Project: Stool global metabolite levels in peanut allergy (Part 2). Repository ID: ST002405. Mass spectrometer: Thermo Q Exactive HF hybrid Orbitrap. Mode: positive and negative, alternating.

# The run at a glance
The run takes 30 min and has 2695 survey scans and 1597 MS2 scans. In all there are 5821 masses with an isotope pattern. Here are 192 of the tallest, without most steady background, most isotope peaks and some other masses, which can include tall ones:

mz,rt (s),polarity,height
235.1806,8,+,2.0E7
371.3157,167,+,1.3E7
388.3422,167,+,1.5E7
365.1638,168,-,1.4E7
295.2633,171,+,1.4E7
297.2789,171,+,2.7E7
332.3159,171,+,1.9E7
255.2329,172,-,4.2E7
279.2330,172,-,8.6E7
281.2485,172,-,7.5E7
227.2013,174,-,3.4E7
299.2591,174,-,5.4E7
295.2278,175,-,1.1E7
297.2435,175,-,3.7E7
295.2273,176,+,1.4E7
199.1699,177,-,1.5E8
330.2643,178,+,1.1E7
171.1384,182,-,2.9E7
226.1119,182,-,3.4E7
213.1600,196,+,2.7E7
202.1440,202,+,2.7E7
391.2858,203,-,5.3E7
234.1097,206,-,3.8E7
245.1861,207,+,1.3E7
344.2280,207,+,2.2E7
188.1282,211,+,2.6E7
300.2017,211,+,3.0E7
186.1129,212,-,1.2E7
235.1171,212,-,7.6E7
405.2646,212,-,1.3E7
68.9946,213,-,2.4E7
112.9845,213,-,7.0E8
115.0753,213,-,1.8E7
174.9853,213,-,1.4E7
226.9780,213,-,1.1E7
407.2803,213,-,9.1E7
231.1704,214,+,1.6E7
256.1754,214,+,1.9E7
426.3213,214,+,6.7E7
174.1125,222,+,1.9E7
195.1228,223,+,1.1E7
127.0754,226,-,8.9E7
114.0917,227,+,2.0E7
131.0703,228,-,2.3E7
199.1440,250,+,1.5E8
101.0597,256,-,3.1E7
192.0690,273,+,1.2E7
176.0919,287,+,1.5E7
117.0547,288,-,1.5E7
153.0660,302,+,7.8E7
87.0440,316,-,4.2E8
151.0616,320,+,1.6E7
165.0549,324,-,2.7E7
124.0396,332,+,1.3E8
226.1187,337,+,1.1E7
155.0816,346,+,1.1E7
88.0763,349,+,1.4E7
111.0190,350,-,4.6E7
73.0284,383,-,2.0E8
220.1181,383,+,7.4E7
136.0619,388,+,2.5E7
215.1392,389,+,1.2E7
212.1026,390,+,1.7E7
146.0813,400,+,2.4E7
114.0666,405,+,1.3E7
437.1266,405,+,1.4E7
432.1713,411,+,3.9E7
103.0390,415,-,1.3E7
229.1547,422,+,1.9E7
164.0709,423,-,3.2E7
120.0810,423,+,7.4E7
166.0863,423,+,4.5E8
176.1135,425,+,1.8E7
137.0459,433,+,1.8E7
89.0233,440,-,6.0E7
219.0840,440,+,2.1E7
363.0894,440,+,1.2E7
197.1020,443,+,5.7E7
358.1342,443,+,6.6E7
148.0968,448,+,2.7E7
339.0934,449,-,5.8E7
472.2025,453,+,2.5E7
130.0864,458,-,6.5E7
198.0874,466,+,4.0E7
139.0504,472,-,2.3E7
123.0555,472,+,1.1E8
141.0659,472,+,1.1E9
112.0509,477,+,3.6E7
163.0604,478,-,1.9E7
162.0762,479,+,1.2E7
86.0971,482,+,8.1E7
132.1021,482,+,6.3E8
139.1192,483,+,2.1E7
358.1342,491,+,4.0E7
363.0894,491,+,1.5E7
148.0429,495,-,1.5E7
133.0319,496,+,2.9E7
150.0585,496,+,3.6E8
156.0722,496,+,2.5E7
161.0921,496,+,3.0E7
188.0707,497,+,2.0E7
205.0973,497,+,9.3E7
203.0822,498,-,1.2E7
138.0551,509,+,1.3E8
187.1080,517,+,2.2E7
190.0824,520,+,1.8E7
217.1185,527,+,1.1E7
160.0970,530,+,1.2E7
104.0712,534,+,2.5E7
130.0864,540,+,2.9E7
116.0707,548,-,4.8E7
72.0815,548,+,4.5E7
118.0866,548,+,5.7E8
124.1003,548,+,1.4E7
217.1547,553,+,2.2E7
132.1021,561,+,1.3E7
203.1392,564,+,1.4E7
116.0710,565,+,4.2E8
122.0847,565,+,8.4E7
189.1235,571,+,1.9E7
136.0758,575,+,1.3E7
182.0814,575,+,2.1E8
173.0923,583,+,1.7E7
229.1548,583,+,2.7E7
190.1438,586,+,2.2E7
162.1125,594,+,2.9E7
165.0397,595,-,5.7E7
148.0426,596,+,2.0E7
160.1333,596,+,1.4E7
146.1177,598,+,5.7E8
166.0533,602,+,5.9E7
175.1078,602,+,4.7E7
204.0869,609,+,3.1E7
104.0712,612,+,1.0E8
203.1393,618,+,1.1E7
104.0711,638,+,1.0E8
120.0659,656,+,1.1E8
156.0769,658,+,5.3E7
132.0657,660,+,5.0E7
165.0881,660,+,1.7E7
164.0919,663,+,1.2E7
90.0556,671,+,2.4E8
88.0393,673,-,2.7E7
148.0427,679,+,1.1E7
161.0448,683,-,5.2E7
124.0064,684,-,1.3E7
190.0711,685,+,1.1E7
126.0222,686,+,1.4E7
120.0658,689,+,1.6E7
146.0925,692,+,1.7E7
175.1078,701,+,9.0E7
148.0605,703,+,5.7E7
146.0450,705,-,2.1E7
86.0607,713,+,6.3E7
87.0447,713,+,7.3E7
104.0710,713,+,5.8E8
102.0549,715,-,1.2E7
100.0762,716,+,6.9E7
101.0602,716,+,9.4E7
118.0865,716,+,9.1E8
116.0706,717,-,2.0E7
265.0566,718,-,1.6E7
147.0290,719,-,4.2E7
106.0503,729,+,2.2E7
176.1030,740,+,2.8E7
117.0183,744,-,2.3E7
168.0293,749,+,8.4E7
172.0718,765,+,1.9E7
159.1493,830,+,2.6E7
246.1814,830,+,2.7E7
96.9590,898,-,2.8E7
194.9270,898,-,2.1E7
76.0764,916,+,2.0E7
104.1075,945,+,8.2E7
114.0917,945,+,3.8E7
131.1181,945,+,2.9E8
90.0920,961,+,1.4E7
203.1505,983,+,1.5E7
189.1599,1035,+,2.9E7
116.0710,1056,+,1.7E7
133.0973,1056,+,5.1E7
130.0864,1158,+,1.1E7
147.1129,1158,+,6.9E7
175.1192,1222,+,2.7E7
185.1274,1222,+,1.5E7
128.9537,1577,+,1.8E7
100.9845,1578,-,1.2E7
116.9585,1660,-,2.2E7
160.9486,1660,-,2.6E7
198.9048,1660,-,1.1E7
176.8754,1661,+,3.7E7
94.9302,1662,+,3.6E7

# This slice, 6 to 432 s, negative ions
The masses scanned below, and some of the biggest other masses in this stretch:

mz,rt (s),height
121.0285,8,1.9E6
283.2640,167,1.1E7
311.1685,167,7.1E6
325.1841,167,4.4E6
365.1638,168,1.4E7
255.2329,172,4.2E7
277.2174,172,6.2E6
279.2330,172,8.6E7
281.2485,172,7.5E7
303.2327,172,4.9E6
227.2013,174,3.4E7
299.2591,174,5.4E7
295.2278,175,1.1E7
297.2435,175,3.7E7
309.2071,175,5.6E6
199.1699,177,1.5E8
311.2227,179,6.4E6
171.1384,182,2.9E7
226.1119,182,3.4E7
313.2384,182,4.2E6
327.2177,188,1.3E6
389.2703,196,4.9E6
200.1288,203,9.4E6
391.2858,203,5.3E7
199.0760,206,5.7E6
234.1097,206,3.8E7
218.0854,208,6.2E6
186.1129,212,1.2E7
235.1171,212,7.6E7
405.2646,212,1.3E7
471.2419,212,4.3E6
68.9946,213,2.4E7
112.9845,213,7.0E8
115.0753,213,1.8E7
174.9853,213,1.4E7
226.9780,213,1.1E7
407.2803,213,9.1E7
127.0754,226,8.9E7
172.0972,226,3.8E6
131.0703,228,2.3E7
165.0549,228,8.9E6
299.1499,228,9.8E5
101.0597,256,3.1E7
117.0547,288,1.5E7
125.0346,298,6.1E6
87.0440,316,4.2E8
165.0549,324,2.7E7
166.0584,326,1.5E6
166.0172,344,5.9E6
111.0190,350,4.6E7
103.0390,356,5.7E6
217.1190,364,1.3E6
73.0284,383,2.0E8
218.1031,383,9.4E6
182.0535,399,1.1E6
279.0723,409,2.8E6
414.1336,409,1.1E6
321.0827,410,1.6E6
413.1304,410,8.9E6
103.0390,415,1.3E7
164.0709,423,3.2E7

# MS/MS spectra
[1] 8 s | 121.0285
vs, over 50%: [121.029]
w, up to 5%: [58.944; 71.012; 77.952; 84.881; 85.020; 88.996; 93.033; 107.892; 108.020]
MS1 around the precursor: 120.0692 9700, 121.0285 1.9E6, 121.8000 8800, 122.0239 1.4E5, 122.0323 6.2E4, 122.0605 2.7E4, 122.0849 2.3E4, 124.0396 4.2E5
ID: Losses from the precursor: CO to 93.033. By mass alone: 108.020 C4H2N3O-.

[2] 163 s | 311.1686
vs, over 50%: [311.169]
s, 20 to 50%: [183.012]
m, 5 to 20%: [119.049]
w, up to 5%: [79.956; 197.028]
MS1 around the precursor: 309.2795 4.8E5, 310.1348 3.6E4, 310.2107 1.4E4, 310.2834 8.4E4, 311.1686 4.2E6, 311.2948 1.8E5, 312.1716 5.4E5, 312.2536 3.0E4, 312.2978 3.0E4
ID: C17H27O3S-; most likely C17H28O3S as [M-H]-. No structure assigned. Likely class: Benzene and substituted derivatives.
Possible structures for C17H28O3S [M-H]- (probability):
- 4-undecan-3-ylbenzenesulfonic acid, CCCCCCCCC(CC)c1ccc(S(=O)(=O)O)cc1 (13%)
- 4-undecan-6-ylbenzenesulfonic acid, CCCCCC(CCCCC)c1ccc(S(=O)(=O)O)cc1 (11%)
- C11-LAS, CCCCCCC(CCCC)c1ccc(S(=O)(=O)O)cc1 (7%)
- 4-undecan-2-ylbenzenesulfonic acid, CCCCCCCCCC(C)c1ccc(S(=O)(=O)O)cc1 (7%)
- something else (62%)
Peaks:
- m/z 311.169 precursor
- m/z 197.028 C9H9O3S-
- m/z 183.012 C8H7O3S-

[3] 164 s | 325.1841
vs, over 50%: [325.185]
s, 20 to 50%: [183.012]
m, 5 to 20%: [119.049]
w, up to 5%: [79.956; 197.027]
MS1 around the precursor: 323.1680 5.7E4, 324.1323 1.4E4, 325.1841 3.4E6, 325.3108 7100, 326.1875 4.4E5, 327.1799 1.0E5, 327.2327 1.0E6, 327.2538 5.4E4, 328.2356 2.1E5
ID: C18H29O3S-; most likely C18H30O3S as [M-H]-. No structure assigned.
Possible structures for C18H30O3S [M-H]- (probability):
- 4-dodecan-3-ylbenzenesulfonic acid, CCCCCCCCCC(CC)c1ccc(S(=O)(=O)O)cc1 (17%)
- 4-dodecan-6-ylbenzenesulfonic acid, CCCCCCC(CCCCC)c1ccc(S(=O)(=O)O)cc1 (12%)
- 4-dodecan-2-ylbenzenesulfonic acid, CCCCCCCCCCC(C)c1ccc(S(=O)(=O)O)cc1 (6%)
- Dodecylbenzenesulfonic acid, CCCCCCCCCCCCc1ccc(S(=O)(=O)O)cc1 (5%)
- something else (60%)
Peaks:
- m/z 325.185 precursor
- m/z 197.027 C9H9O3S-
- m/z 183.012 C8H7O3S-

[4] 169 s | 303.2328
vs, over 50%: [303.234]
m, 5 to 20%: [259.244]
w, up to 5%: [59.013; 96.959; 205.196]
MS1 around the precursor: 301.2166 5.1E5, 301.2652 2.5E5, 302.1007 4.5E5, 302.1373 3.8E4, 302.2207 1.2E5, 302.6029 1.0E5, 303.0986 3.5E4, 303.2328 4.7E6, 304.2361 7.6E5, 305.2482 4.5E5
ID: A weak lead: FA 20:4, C20H32O2, [M-H]-.
Peaks:
- m/z 303.234 precursor
- m/z 259.244 C19H31-
- m/z 205.196 C15H25-

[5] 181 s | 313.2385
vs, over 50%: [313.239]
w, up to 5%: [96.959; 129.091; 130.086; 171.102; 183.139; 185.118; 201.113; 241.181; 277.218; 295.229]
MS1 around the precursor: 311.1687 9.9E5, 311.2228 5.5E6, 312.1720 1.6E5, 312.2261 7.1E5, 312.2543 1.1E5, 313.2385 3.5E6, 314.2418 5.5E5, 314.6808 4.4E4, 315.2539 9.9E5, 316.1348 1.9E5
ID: C18H33O4-; most likely C18H34O4 as [M-H]-. No structure assigned.
Peaks:
- m/z 313.239 precursor
- m/z 295.229 C18H31O3-
- m/z 277.218 C18H29O2-
- m/z 241.181 C14H25O3-
- m/z 201.113 C10H17O4-
- m/z 185.118 C10H17O3-
- m/z 183.139 C11H19O2-

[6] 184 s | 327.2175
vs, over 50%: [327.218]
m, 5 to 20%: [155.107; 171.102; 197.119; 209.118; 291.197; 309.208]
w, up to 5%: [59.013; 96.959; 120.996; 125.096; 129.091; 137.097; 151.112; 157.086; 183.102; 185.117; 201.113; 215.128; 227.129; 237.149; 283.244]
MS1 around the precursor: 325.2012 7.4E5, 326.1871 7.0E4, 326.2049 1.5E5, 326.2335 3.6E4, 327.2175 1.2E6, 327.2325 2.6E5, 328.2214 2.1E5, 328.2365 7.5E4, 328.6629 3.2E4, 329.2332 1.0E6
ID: C18H31O5-; most likely C18H32O5 as [M-H]-. No structure assigned.
Peaks:
- m/z 327.218 precursor
- m/z 309.208 C18H29O4-
- m/z 291.197 C18H27O3-
- m/z 237.149 C14H21O3-
- m/z 227.129 C12H19O4-
- m/z 215.128 C11H19O4-
- m/z 209.118 C12H17O3-
- m/z 201.113 C10H17O4-
- m/z 197.119 C11H17O3-
- m/z 171.102 C9H15O3-
- m/z 155.107 C9H15O2-
- m/z 137.097 C9H13O-
- m/z 129.091 C7H13O2-

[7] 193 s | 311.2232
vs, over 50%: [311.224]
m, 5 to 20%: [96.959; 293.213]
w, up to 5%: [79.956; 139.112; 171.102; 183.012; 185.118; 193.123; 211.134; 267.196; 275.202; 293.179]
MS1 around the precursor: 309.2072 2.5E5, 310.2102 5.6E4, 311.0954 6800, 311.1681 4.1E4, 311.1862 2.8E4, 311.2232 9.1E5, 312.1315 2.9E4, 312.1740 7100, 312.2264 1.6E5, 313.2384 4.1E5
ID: C18H31O4-; most likely C18H32O4 as [M-H]-. No structure assigned.
Peaks:
- m/z 311.224 precursor
- m/z 293.213 C18H29O3-
- m/z 275.202 C18H27O2-
- m/z 267.196 C16H27O3-
- m/z 211.134 C12H19O3-
- m/z 193.123 C12H17O2-
- m/z 185.118 C10H17O3-
- m/z 171.102 C9H15O3-
- m/z 139.112 C9H15O-

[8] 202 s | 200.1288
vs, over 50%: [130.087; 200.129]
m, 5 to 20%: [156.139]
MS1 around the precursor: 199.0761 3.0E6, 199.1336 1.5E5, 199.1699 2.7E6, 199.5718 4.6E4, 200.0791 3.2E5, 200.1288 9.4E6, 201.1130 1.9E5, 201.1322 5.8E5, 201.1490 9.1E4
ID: Best ion formula, uncertain: C10H18NO3-. The call may need more than this one scan.

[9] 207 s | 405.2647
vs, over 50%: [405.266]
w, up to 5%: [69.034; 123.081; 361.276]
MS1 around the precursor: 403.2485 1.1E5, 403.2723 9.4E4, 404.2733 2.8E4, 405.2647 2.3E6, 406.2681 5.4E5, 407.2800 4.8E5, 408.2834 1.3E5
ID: Ion formula C24H37O5-; adduct and structure open.

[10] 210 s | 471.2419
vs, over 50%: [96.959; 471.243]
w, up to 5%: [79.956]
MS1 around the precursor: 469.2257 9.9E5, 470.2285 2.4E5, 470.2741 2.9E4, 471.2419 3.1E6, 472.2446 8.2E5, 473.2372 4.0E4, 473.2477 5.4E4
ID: Best ion formula, uncertain: C24H39O7S-. This scan alone may not settle the call.

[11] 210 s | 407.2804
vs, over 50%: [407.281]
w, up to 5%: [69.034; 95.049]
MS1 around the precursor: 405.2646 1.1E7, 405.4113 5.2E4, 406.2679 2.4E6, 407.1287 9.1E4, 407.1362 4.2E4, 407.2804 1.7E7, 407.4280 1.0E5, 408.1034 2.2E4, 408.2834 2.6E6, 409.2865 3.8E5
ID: Best ion formula, uncertain: C24H39O5-.

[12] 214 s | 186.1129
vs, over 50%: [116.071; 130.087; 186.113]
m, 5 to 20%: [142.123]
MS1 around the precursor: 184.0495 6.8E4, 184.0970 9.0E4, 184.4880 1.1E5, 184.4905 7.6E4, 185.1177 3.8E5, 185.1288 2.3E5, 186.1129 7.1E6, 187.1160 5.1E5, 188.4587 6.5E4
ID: Best ion formula, uncertain: C9H16NO3-. The call may need more than this one scan.

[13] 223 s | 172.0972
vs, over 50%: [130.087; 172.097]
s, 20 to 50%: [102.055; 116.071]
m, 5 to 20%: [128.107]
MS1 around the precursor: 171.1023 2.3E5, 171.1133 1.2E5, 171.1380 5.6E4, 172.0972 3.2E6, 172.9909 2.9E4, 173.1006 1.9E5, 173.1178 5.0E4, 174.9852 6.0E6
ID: Ion formula C8H14NO3-; adduct and structure open. This scan alone may not settle the call.

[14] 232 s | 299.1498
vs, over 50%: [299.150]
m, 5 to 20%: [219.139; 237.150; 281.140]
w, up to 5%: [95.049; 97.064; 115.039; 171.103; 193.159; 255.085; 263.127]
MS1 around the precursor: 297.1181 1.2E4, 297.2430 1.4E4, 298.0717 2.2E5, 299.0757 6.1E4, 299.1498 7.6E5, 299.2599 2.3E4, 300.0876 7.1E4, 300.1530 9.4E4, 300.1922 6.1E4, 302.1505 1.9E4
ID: C15H23O6-; most likely C15H24O6 as [M-H]-. No structure assigned.
Possible structures for C15H24O6 [M-H]- (probability):
- 3-[3,5-bis(2-carboxyethyl)cyclohexyl]propanoic acid, O=C(O)CCC1CC(CCC(=O)O)CC(CCC(=O)O)C1 (7%)
- CC(O)C1CC(=O)C(CCCCCCC(=O)O)C1C(=O)O (4%)
- something else (89%)
Peaks:
- m/z 299.150 precursor
- m/z 281.140 C15H21O5-
- m/z 237.150 C14H21O3-
- m/z 219.139 C14H19O2-
- m/z 193.159 C13H21O-
- m/z 171.103 C9H15O3-

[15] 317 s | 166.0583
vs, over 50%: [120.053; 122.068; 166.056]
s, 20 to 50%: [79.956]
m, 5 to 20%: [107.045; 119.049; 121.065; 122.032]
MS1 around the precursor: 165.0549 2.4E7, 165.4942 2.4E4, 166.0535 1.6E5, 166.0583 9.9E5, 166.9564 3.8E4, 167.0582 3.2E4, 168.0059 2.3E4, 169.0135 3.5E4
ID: Losses from the precursor: CO2 to 122.068, CH2O2 to 120.053.

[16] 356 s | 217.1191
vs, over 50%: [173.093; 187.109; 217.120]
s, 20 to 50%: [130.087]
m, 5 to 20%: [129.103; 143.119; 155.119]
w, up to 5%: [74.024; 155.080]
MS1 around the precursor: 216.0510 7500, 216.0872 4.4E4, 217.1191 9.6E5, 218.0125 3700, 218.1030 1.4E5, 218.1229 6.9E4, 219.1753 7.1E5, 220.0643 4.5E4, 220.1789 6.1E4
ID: C9H17N2O4-; most likely C9H18N2O4 as [M-H]-. No structure assigned.
Possible structures for C9H18N2O4 [M-H]- (probability):
- Leu-Ser, CC(C)CC(N)C(=O)NC(CO)C(=O)O (16%)
- isoleucylserine, CCC(C)C(N)C(=O)NC(CO)C(=O)O (11%)
- something else (73%)
Peaks:
- m/z 217.120 precursor
- m/z 187.109 C8H15N2O3-
- m/z 173.093 C7H13N2O3-
- m/z 155.119 C8H15N2O-
- m/z 143.119 C7H15N2O-
- m/z 130.087 C6H12NO2-
- m/z 129.103 C6H13N2O-

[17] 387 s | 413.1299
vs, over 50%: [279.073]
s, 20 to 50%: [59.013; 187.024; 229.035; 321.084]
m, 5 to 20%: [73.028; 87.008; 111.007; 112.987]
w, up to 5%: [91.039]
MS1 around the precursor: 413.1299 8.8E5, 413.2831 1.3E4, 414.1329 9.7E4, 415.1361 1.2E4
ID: [M-H]- of C15H26O13, probably O=C(CC(O)(CC(=O)OCC(O)CO)C(=O)OCC(O)CO)OCC(O)CO.
Possible structures for C15H26O13 [M-H]- (probability):
- O=C(CC(O)(CC(=O)OCC(O)CO)C(=O)OCC(O)CO)OCC(O)CO (73%)
- something else (27%)
Peaks:
- m/z 321.084 C12H17O10-
- m/z 279.073 C10H15O9- from *C(O)(CC(=O)OCC(O)CO)C(=O)OCC(O)CO
- m/z 187.024 C7H7O6-

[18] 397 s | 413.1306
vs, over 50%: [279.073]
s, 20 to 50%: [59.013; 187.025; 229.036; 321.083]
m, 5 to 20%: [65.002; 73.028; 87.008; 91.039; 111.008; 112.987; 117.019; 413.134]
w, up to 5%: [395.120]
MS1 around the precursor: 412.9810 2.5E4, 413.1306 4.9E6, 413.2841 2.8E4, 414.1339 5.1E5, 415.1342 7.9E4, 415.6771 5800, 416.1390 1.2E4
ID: [M-H]- of C15H26O13, probably O=C(CC(O)(CC(=O)OCC(O)CO)C(=O)OCC(O)CO)OCC(O)CO. Likely class: Carboxylic acids and derivatives.
Possible structures for C15H26O13 [M-H]- (probability):
- O=C(CC(O)(CC(=O)OCC(O)CO)C(=O)OCC(O)CO)OCC(O)CO (73%)
- something else (27%)
Peaks:
- m/z 413.134 precursor
- m/z 395.120 C15H23O12-
- m/z 321.083 C12H17O10-
- m/z 279.073 C10H15O9- from *C(O)(CC(=O)OCC(O)CO)C(=O)OCC(O)CO
- m/z 187.025 C7H7O6-
- m/z 117.019 C4H5O4- from *C(=O)OCC(O)CO

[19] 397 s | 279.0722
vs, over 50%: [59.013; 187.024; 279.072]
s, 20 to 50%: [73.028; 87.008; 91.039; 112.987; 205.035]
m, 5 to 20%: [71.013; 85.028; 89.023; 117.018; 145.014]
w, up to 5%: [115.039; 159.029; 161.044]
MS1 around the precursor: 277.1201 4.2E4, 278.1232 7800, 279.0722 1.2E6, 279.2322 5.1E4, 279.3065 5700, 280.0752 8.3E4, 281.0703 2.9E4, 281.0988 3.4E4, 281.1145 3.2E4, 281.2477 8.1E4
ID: Appears at about the same time as scan 17, which has this ion among its fragments, so it may be a piece broken off in the ion source. From this scan alone: Ion formula C10H15O9-; adduct and structure open.

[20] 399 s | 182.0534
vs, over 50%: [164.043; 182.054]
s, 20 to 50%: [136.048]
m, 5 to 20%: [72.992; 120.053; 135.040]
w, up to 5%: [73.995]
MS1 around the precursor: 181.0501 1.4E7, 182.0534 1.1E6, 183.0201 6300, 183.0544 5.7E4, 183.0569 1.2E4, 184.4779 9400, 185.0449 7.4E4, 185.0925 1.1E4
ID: Losses from the precursor: H2O to 164.043, CH2O2 to 136.048.

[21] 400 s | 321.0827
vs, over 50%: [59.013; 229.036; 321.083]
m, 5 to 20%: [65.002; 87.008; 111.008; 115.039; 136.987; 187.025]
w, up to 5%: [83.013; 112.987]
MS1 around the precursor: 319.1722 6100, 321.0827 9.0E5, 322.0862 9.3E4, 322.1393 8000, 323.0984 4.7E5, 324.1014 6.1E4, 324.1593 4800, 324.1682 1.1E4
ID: This mass peaks at the same time as that of scan 17, whose fragments include this mass, so it may be a piece broken off in the ion source. Without that clue: Ion formula C12H17O10-; adduct and structure open. Another ion of the same compound would help confirm this.

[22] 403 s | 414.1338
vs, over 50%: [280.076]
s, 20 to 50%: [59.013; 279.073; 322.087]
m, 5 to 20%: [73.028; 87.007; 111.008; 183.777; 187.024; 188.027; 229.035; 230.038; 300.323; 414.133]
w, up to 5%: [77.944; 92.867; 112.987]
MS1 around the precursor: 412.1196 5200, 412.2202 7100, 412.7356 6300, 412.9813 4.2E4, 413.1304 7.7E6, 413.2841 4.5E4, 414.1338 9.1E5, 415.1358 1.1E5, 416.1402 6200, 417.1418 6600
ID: Ion formula C15H25O13-; adduct and structure open. The selected precursor is its M+1 isotope peak.

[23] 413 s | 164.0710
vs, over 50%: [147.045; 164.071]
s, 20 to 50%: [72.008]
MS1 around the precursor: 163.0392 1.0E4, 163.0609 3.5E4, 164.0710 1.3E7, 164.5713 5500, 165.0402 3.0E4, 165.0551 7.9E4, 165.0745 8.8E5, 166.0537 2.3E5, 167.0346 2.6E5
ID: [M-H]- of C9H11NO2, probably Phenylalanine, NC(Cc1ccccc1)C(=O)O. Likely class: Carboxylic acids and derivatives. This scan alone may not settle the call.
Possible structures for C9H11NO2 [M-H]- (probability):
- Phenylalanine, NC(Cc1ccccc1)C(=O)O (86%)
- something else (14%)
Peaks:
- m/z 164.071 precursor
- m/z 147.045 C9H7O2-

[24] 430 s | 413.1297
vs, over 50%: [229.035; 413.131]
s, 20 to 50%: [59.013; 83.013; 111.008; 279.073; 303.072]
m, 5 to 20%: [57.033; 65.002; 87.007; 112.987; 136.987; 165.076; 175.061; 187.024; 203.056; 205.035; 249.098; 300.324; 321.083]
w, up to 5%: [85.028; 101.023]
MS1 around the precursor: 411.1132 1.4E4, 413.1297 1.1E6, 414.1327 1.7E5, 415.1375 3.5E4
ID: Ion formula C15H25O13-; adduct and structure open.

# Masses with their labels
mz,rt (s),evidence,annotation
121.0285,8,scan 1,unassigned
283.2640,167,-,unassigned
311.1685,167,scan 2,probably C17H28O3S [M-H]-
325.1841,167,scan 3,probably C18H30O3S [M-H]-
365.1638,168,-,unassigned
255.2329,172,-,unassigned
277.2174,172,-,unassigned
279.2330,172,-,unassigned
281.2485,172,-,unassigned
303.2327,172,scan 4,"tentatively FA 20:4, C20H32O2 [M-H]-"
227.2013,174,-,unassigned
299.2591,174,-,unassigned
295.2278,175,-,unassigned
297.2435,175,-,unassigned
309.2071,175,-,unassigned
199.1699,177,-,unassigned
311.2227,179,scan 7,probably C18H32O4 [M-H]-
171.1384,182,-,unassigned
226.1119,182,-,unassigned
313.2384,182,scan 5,probably C18H34O4 [M-H]-
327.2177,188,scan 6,probably C18H32O5 [M-H]-
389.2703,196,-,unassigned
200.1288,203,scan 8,tentatively C10H18NO3-
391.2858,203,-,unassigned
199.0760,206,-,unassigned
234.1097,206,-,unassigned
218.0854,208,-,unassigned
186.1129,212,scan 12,tentatively C9H16NO3-
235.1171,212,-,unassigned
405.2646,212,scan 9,probably C24H37O5-
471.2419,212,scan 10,tentatively C24H39O7S-
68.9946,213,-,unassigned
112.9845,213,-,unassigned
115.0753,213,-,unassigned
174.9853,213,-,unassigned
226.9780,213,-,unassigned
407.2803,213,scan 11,tentatively C24H39O5-
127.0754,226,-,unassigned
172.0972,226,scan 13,probably C8H14NO3-
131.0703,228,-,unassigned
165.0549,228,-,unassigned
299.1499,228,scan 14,probably C15H24O6 [M-H]-
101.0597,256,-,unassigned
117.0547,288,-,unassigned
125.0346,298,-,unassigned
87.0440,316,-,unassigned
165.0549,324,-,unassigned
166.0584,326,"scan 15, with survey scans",probably an isotope peak of 165.0549
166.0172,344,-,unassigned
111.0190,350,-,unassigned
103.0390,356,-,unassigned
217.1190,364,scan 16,probably C9H18N2O4 [M-H]-
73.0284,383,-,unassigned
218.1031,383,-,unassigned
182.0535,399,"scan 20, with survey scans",probably an isotope peak of 181.0500
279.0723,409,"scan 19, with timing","C10H15O9-, probably an in-source fragment of the molecule that gives 413.1304 (C15H26O13)"
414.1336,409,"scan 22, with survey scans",probably an isotope peak of 413.1304
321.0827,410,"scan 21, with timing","C12H17O10-, probably an in-source fragment of the molecule that gives 413.1304 (C15H26O13)"
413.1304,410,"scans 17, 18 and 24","likely O=C(CC(O)(CC(=O)OCC(O)CO)C(=O)OCC(O)CO)OCC(O)CO, C15H26O13 [M-H]-"
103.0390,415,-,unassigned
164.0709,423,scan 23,"likely Phenylalanine, C9H11NO2 [M-H]-"

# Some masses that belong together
- At 410 s, 3 masses probably come from one molecule, likely O=C(CC(O)(CC(=O)OCC(O)CO)C(=O)OCC(O)CO)OCC(O)CO (C15H26O13): 413.1304 [M-H]-, 279.0723 fragment and 321.0827 fragment.